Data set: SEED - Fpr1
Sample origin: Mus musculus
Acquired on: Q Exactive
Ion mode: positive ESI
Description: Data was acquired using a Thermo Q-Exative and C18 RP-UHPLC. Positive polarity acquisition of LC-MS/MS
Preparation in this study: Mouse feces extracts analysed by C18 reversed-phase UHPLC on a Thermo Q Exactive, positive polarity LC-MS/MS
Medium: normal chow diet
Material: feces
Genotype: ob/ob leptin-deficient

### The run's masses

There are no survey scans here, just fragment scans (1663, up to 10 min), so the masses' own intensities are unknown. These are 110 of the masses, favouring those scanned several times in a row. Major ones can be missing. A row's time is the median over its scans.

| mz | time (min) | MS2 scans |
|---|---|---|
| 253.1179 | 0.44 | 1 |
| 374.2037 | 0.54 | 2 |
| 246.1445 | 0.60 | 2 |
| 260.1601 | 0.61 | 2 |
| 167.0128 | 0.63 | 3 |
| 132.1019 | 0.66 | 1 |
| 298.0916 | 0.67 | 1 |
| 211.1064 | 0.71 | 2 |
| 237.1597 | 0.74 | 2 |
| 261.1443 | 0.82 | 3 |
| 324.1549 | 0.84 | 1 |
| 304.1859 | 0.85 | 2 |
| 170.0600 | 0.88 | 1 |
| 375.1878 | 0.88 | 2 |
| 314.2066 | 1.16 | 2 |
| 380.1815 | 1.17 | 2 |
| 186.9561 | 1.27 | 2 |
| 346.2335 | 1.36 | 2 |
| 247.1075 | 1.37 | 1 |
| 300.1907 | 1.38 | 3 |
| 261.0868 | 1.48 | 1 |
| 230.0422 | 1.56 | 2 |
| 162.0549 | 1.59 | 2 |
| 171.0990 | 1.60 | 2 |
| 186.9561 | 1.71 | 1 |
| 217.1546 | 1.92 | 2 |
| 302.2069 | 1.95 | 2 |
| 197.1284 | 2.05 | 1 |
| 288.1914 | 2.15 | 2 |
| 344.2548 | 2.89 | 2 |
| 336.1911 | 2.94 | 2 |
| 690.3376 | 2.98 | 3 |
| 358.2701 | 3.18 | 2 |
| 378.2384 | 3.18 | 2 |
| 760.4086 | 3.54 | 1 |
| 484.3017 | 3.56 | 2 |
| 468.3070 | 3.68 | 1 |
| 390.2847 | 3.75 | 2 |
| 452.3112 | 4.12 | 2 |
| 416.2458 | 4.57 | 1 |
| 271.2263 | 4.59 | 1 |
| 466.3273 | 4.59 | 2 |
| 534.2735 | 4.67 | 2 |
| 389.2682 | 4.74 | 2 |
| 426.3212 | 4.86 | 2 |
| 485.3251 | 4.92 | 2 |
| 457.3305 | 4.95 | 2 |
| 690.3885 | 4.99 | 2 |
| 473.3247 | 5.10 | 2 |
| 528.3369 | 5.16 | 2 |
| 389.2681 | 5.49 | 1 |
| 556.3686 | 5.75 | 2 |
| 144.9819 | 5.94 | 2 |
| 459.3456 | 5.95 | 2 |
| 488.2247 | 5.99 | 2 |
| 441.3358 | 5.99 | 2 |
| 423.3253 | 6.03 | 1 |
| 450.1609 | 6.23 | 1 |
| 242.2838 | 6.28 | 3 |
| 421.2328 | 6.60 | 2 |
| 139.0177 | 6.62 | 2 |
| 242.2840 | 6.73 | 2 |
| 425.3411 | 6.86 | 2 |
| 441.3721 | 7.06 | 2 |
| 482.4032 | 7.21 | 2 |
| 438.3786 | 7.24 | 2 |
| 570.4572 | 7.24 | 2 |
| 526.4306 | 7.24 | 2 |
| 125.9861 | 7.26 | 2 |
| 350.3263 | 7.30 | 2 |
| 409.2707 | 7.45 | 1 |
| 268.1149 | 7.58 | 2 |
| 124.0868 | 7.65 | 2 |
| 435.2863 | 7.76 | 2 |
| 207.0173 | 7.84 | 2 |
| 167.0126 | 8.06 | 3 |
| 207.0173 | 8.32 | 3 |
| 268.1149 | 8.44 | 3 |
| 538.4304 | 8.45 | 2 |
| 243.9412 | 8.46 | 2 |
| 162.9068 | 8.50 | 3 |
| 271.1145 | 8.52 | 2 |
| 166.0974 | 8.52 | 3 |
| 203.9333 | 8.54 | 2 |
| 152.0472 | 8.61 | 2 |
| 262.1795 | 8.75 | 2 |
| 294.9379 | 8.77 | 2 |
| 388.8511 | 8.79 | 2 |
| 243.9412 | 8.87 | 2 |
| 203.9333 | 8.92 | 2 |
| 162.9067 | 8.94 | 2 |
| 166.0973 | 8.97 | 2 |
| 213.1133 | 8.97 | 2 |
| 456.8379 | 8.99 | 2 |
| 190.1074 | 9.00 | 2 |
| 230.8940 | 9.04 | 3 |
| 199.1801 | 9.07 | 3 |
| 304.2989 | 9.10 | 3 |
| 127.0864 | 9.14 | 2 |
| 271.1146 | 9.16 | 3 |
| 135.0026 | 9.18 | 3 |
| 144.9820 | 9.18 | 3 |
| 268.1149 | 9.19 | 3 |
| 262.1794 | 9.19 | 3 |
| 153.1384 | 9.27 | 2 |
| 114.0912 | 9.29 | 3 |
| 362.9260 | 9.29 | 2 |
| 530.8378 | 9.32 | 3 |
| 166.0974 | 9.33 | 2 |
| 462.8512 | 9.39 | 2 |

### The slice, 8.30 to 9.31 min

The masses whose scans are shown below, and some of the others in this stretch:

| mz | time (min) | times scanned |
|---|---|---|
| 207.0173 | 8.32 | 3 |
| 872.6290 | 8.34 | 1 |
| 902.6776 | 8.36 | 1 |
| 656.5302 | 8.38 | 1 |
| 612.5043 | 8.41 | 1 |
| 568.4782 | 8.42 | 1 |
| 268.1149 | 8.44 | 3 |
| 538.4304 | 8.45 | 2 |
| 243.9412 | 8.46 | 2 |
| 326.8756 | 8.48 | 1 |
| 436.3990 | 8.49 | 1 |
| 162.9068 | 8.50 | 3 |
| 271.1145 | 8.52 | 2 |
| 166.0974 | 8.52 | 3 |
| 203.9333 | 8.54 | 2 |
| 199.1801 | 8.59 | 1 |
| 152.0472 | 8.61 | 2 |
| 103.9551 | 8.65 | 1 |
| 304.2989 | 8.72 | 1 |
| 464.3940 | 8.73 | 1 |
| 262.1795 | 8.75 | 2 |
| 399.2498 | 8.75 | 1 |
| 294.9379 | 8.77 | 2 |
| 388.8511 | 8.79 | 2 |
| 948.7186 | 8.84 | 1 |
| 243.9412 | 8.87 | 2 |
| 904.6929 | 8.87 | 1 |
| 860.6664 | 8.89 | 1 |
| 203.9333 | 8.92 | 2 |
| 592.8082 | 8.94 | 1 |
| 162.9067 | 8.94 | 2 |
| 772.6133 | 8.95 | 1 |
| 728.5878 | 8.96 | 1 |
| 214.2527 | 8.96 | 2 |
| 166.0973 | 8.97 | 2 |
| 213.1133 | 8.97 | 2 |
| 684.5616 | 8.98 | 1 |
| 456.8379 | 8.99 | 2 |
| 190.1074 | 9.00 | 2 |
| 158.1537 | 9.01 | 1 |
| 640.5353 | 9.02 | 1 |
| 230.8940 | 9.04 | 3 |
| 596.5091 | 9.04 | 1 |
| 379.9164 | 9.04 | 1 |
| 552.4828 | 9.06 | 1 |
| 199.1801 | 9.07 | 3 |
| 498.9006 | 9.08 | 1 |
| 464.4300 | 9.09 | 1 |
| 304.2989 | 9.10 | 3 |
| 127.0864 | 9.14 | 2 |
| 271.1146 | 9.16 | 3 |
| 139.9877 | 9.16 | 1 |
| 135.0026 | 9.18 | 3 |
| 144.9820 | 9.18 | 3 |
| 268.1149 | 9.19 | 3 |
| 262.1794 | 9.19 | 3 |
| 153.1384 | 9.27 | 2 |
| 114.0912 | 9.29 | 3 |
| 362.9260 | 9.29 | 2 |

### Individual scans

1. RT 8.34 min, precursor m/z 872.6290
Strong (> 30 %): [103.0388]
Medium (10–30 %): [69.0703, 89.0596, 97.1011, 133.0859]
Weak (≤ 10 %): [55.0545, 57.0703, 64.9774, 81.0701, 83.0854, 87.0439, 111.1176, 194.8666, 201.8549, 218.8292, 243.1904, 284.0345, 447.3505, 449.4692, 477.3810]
By mass alone: 133.0859 C6H13O3+, 111.1176 C8H15+, 103.0388 C4H7O3+, 97.1011 C7H13+, 89.0596 C4H9O2+, 87.0439 C4H7O2+, 83.0854 C6H11+, 81.0701 C6H9+, 69.0703 C5H9+, 57.0703 C4H9+, 55.0545 C4H7+. Possible markers: 133.0859 (polyethylene glycol unit), 89.0596 (polyethylene glycol unit).

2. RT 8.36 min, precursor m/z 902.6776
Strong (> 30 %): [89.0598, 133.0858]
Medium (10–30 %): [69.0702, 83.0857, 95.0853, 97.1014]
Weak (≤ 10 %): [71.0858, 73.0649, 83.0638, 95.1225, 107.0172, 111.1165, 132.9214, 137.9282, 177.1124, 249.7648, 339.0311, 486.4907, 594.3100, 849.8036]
C46H96NO15+; most likely C46H92O15 as [M+NH4]+. No structure assigned.
Assigned peaks: m/z 69.0702 C5H9+; m/z 71.0858 C5H11+; m/z 73.0649 C4H9O+; m/z 83.0857 C6H11+; m/z 89.0598 C4H9O2+; m/z 95.0853 C7H11+; m/z 97.1014 C7H13+; m/z 111.1165 C8H15+; m/z 133.0858 C6H13O3+; m/z 177.1124 C8H17O4+
Ranked candidates for C46H92O15 [M+NH4]+: CCCCCCCCC=CCCCCCCCCOCCOCCOCCOCCOCCOCCOCCOCCOCCOCCOCCOCCOCCOCCO (in silico), p=7%; CCCCCCCCCCCCCCCCCCCC(=O)OCCOCCOCCOCCOCCOCCOCCOCCOCCOCCOCCOCCOCCO, p=6%; other, p=87%

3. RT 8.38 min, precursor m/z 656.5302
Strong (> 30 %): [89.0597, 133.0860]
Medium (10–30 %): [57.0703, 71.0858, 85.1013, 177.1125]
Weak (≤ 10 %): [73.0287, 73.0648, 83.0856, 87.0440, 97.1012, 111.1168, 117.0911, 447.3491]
[M+NH4]+ of C34H70O10; probably CCCCCCCCCCCCCCCCOCCOCCOCCOCCOCCOCCOCCOCCOCCO or a near isomer. Likely class: Organooxygen compounds.
Assigned peaks: m/z 57.0703 C4H9+; m/z 71.0858 C5H11+; m/z 73.0648 C4H9O+; m/z 85.1013 C6H13+; m/z 87.0440 C4H7O2+; m/z 97.1012 C7H13+; m/z 117.0911 C6H13O2+

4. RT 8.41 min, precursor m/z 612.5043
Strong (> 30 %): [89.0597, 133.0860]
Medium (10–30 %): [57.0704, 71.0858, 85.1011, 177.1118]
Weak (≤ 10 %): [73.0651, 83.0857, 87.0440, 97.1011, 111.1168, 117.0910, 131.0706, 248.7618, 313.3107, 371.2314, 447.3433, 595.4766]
[M+NH4]+ of C32H66O9; a weak lead is CCCCCCCCCCCCCCCCOCCOCCOCCOCCOCCOCCOCCOCCO or something close to it. Likely class: Organooxygen compounds.
Assigned peaks: m/z 57.0704 C4H9+; m/z 71.0858 C5H11+; m/z 73.0651 C4H9O+; m/z 85.1011 C6H13+; m/z 97.1011 C7H13+

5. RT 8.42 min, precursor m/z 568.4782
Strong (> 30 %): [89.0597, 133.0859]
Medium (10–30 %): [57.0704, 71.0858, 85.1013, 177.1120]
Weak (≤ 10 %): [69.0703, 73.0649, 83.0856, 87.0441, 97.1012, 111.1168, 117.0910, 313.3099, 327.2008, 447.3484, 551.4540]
[M+NH4]+ of C30H62O8; a weak lead is CCCCCCCCCCCCCCCCOCCOCCOCCOCCOCCOCCOCCO or something close to it. Likely class: Organooxygen compounds.
Assigned peaks: m/z 57.0704 C4H9+; m/z 71.0858 C5H11+; m/z 73.0649 C4H9O+; m/z 83.0856 C6H11+; m/z 85.1013 C6H13+; m/z 87.0441 C4H7O2+; m/z 97.1012 C7H13+; m/z 111.1168 C8H15+; m/z 117.0910 C6H13O2+; m/z 327.2008 C14H31O8+

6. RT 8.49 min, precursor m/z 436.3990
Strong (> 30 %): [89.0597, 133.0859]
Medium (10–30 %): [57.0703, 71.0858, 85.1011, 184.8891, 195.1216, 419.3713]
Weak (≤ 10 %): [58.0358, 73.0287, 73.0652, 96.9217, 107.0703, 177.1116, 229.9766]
[M+NH4]+ of C24H50O5; probably 2-[2-[2-(2-hexadecoxyethoxy)ethoxy]ethoxy]ethanol, CCCCCCCCCCCCCCCCOCCOCCOCCOCCO or a near isomer. Likely class: Organooxygen compounds.
Assigned peaks: m/z 57.0703 C4H9+; m/z 71.0858 C5H11+; m/z 85.1011 C6H13+; m/z 107.0703 C4H11O3+; m/z 419.3713 C24H51O5+

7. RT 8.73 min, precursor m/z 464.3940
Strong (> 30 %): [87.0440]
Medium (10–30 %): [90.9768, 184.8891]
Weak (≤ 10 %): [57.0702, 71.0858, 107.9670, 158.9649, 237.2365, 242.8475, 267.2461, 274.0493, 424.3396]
Tentative composition C25H54NO6+.
Assigned peaks: m/z 87.0440 C4H7O2+

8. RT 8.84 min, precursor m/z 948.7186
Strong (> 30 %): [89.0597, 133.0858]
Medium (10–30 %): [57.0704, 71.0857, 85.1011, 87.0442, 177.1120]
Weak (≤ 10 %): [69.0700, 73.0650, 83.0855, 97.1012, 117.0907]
C48H102NO16+; most likely C48H98O16 as [M+NH4]+. No structure assigned. Likely class: Organooxygen compounds.
Assigned peaks: m/z 57.0704 C4H9+; m/z 71.0857 C5H11+; m/z 73.0650 C4H9O+; m/z 85.1011 C6H13+; m/z 87.0442 C4H7O2+; m/z 89.0597 C4H9O2+; m/z 117.0907 C6H13O2+; m/z 133.0858 C6H13O3+; m/z 177.1120 C8H17O4+
Ranked candidates for C48H98O16 [M+NH4]+: CCCCCCCCCCCCCCCCCCOCCOCCOCCOCCOCCOCCOCCOCCOCCOCCOCCOCCOCCOCCOCCO, p=48%; other, p=52%

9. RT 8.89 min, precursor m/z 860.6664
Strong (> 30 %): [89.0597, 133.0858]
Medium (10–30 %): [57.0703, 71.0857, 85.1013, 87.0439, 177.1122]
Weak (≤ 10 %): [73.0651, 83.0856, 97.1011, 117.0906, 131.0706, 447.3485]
[M+NH4]+ of C44H90O14; a weak lead is CCCCCCCCCCCCCCCCCCOCCOCCOCCOCCOCCOCCOCCOCCOCCOCCOCCOCCOCCO or something close to it. Likely class: Organooxygen compounds.
Assigned peaks: m/z 57.0703 C4H9+; m/z 71.0857 C5H11+; m/z 73.0651 C4H9O+; m/z 85.1013 C6H13+; m/z 87.0439 C4H7O2+; m/z 89.0597 C4H9O2+; m/z 97.1011 C7H13+; m/z 117.0906 C6H13O2+; m/z 133.0858 C6H13O3+; m/z 177.1122 C8H17O4+

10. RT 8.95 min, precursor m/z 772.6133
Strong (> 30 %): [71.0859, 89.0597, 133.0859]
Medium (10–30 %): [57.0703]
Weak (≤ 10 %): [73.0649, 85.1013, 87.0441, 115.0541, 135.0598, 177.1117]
[M+NH4]+ of C40H82O12; a weak lead is CCCCCCCCCCCCCCCCCCOCCOCCOCCOCCOCCOCCOCCOCCOCCOCCOCCO or something close to it. Likely class: Organooxygen compounds.
Assigned peaks: m/z 57.0703 C4H9+; m/z 71.0859 C5H11+; m/z 73.0649 C4H9O+; m/z 85.1013 C6H13+; m/z 89.0597 C4H9O2+; m/z 115.0541 C9H7+; m/z 133.0859 C6H13O3+; m/z 177.1117 C8H17O4+

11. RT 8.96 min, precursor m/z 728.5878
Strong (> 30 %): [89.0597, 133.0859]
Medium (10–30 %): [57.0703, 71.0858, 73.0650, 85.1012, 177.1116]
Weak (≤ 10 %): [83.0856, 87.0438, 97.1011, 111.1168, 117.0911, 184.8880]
[M+NH4]+ of C38H78O11; a weak lead is CCCCCCCCCCCCCCCCCCOCCOCCOCCOCCOCCOCCOCCOCCOCCOCCO or something close to it. Likely class: Organooxygen compounds.
Assigned peaks: m/z 57.0703 C4H9+; m/z 71.0858 C5H11+; m/z 73.0650 C4H9O+; m/z 83.0856 C6H11+; m/z 85.1012 C6H13+; m/z 87.0438 C4H7O2+; m/z 97.1011 C7H13+; m/z 117.0911 C6H13O2+

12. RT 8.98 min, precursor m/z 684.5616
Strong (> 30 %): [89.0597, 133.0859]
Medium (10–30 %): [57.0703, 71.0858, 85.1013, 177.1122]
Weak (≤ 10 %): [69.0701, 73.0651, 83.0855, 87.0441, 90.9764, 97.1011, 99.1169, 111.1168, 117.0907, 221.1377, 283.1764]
[M+NH4]+ of C36H74O10; a weak lead is CCCCCCCCCCCCCCCCCCOCCOCCOCCOCCOCCOCCOCCOCCOCCO or something close to it. Likely class: Organooxygen compounds.
Assigned peaks: m/z 57.0703 C4H9+; m/z 69.0701 C5H9+; m/z 71.0858 C5H11+; m/z 73.0651 C4H9O+; m/z 83.0855 C6H11+; m/z 85.1013 C6H13+; m/z 87.0441 C4H7O2+; m/z 97.1011 C7H13+; m/z 111.1168 C8H15+

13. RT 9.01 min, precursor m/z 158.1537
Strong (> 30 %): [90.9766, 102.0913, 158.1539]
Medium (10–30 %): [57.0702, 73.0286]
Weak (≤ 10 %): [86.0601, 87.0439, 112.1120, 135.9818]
Tentative composition C9H20NO+.

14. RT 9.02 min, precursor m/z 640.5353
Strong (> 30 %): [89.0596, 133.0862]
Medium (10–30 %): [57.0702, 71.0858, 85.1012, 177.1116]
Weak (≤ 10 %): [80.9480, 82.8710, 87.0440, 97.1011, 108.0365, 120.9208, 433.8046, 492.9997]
[M+NH4]+ of C34H70O9; a weak lead is CCCCCCCCCCCCCCCCCCOCCOCCOCCOCCOCCOCCOCCOCCO or something close to it. Likely class: Organooxygen compounds.
Assigned peaks: m/z 57.0702 C4H9+; m/z 71.0858 C5H11+; m/z 85.1012 C6H13+; m/z 87.0440 C4H7O2+; m/z 97.1011 C7H13+

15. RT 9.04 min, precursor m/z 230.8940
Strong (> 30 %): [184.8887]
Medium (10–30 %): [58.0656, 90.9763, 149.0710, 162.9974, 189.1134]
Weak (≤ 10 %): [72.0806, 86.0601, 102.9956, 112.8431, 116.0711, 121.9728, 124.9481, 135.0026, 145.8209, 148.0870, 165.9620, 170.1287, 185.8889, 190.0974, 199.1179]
Mass differences fit CH2O2 to 184.8887.

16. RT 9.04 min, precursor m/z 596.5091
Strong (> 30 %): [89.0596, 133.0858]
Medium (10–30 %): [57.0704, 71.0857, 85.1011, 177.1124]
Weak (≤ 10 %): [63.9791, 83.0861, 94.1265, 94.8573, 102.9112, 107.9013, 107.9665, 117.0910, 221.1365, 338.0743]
C32H70NO8+; most likely C32H66O8 as [M+NH4]+. No structure assigned. Likely class: Organooxygen compounds.
Assigned peaks: m/z 57.0704 C4H9+; m/z 71.0857 C5H11+; m/z 83.0861 C6H11+; m/z 85.1011 C6H13+; m/z 117.0910 C6H13O2+
Ranked candidates for C32H66O8 [M+NH4]+: CCCCCCCCCCCCCCCCCCOCCOCCOCCOCCOCCOCCOCCO, p=49%; other, p=51%

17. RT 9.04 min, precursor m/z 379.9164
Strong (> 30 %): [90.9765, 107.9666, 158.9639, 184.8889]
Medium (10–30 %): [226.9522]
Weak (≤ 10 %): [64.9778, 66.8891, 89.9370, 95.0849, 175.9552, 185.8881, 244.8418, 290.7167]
Reads as inorganic or metal-containing ion.

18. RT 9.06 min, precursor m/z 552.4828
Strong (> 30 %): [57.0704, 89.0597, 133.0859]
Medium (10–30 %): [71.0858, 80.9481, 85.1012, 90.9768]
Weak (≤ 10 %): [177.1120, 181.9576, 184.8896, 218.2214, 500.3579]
[M+NH4]+ of C30H62O7; a weak lead is CCCCCCCCCCCCCCCCCCOCCOCCOCCOCCOCCOCCO or something close to it. Likely class: Organooxygen compounds.
Assigned peaks: m/z 57.0704 C4H9+; m/z 71.0858 C5H11+; m/z 85.1012 C6H13+

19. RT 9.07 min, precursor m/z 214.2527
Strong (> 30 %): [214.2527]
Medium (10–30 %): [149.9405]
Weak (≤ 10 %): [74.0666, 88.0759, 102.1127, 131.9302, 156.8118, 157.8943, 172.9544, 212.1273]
Tentative composition C14H32N+.

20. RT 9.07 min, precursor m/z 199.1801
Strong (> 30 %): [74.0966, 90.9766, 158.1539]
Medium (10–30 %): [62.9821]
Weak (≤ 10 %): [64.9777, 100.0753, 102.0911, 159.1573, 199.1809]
Tentative composition C11H23N2O+.
Assigned peaks: m/z 74.0966 C4H12N+; m/z 100.0753 C5H10NO+; m/z 158.1539 C9H20NO+; m/z 199.1809 precursor

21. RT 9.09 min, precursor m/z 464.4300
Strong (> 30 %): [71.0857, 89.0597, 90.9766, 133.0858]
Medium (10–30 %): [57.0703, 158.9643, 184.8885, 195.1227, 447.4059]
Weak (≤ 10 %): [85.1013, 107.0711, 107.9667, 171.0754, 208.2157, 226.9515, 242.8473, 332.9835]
[M+NH4]+ of C26H54O5; a weak lead is 2-[2-[2-(2-octadecoxyethoxy)ethoxy]ethoxy]ethanol, CCCCCCCCCCCCCCCCCCOCCOCCOCCOCCO or something close to it. Likely class: Organooxygen compounds.
Assigned peaks: m/z 57.0703 C4H9+; m/z 71.0857 C5H11+; m/z 85.1013 C6H13+; m/z 107.0711 C4H11O3+; m/z 195.1227 C8H19O5+; m/z 447.4059 C26H55O5+

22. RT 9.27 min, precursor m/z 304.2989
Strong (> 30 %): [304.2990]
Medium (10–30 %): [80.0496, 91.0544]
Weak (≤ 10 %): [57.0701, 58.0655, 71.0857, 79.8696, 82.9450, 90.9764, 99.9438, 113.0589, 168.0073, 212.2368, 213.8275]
[M]+ of C21H38N; a weak lead is Benzododecinium, CCCCCCCCCCCC[N+](C)(C)Cc1ccccc1 or something close to it.
Assigned peaks: m/z 57.0701 C4H9+; m/z 58.0655 C3H8N+; m/z 71.0857 C5H11+; m/z 80.0496 C5H6N+; m/z 91.0544 C7H7+; m/z 212.2368 C14H30N+; m/z 304.2990 precursor

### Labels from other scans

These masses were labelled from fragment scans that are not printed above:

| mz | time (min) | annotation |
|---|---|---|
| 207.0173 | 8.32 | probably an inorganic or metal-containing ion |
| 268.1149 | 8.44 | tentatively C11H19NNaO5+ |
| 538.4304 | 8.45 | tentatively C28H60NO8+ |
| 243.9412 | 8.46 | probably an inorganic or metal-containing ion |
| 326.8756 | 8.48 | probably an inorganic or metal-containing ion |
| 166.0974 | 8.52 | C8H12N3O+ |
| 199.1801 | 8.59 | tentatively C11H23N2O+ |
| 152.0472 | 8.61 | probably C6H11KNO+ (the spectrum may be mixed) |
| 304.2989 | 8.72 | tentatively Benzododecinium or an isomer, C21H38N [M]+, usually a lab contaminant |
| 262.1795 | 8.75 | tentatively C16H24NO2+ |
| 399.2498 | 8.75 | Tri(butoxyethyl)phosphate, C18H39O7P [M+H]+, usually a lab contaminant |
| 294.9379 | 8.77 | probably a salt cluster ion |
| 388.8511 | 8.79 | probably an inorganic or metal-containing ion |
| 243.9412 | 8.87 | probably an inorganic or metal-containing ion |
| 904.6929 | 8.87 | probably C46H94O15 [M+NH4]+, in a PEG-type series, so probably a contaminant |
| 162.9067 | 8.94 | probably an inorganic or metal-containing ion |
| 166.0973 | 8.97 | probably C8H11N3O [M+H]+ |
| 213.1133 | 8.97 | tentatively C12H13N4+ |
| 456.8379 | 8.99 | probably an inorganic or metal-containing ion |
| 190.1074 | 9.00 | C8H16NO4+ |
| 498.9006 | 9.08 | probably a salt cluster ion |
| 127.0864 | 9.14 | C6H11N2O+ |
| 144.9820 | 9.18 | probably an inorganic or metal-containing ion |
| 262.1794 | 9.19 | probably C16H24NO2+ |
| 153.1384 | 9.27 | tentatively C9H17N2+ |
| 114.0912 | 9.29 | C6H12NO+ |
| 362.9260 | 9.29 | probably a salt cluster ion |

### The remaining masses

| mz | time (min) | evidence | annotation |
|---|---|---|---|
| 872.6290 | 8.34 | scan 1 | unassigned |
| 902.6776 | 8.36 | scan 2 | probably C46H92O15 [M+NH4]+ |
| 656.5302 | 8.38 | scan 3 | likely CCCCCCCCCCCCCCCCOCCOCCOCCOCCOCCOCCOCCOCCOCCO or an isomer, C34H70O10 [M+NH4]+, usually a lab contaminant |
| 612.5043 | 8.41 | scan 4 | tentatively CCCCCCCCCCCCCCCCOCCOCCOCCOCCOCCOCCOCCOCCO or an isomer, C32H66O9 [M+NH4]+, usually a lab contaminant |
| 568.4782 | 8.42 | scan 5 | tentatively CCCCCCCCCCCCCCCCOCCOCCOCCOCCOCCOCCOCCO or an isomer, C30H62O8 [M+NH4]+, usually a lab contaminant |
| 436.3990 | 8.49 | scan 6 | likely 2-[2-[2-(2-hexadecoxyethoxy)ethoxy]ethoxy]ethanol or an isomer, C24H50O5 [M+NH4]+, usually a lab contaminant |
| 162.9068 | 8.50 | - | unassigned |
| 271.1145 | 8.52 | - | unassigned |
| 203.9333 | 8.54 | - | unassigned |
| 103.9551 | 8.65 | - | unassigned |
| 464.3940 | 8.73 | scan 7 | tentatively C25H54NO6+ |
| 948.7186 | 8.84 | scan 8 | probably C48H98O16 [M+NH4]+, in a PEG-type series, so probably a contaminant |
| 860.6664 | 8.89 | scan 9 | tentatively CCCCCCCCCCCCCCCCCCOCCOCCOCCOCCOCCOCCOCCOCCOCCOCCOCCOCCOCCO or an isomer, C44H90O14 [M+NH4]+, usually a lab contaminant |
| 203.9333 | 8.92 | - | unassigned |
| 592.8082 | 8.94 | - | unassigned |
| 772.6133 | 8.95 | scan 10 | tentatively CCCCCCCCCCCCCCCCCCOCCOCCOCCOCCOCCOCCOCCOCCOCCOCCOCCO or an isomer, C40H82O12 [M+NH4]+, usually a lab contaminant |
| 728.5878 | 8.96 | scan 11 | tentatively CCCCCCCCCCCCCCCCCCOCCOCCOCCOCCOCCOCCOCCOCCOCCOCCO or an isomer, C38H78O11 [M+NH4]+, usually a lab contaminant |
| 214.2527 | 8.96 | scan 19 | tentatively C14H32N+ |
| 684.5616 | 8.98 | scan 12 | tentatively CCCCCCCCCCCCCCCCCCOCCOCCOCCOCCOCCOCCOCCOCCOCCO or an isomer, C36H74O10 [M+NH4]+, usually a lab contaminant |
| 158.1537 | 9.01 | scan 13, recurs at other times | tentatively C9H20NO+ (perhaps background, or a peak's tail) |
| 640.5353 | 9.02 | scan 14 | tentatively CCCCCCCCCCCCCCCCCCOCCOCCOCCOCCOCCOCCOCCOCCO or an isomer, C34H70O9 [M+NH4]+, usually a lab contaminant |
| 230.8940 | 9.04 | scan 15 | unassigned |
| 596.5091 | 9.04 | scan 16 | probably C32H66O8 [M+NH4]+, in a PEG-type series, so probably a contaminant |
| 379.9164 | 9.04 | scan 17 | probably an inorganic or metal-containing ion |
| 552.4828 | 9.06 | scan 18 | tentatively CCCCCCCCCCCCCCCCCCOCCOCCOCCOCCOCCOCCO or an isomer, C30H62O7 [M+NH4]+, usually a lab contaminant |
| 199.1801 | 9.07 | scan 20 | tentatively C11H23N2O+ |
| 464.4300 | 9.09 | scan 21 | tentatively 2-[2-[2-(2-octadecoxyethoxy)ethoxy]ethoxy]ethanol or an isomer, C26H54O5 [M+NH4]+, usually a lab contaminant |
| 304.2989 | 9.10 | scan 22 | tentatively Benzododecinium or an isomer, C21H38N [M]+, usually a lab contaminant |
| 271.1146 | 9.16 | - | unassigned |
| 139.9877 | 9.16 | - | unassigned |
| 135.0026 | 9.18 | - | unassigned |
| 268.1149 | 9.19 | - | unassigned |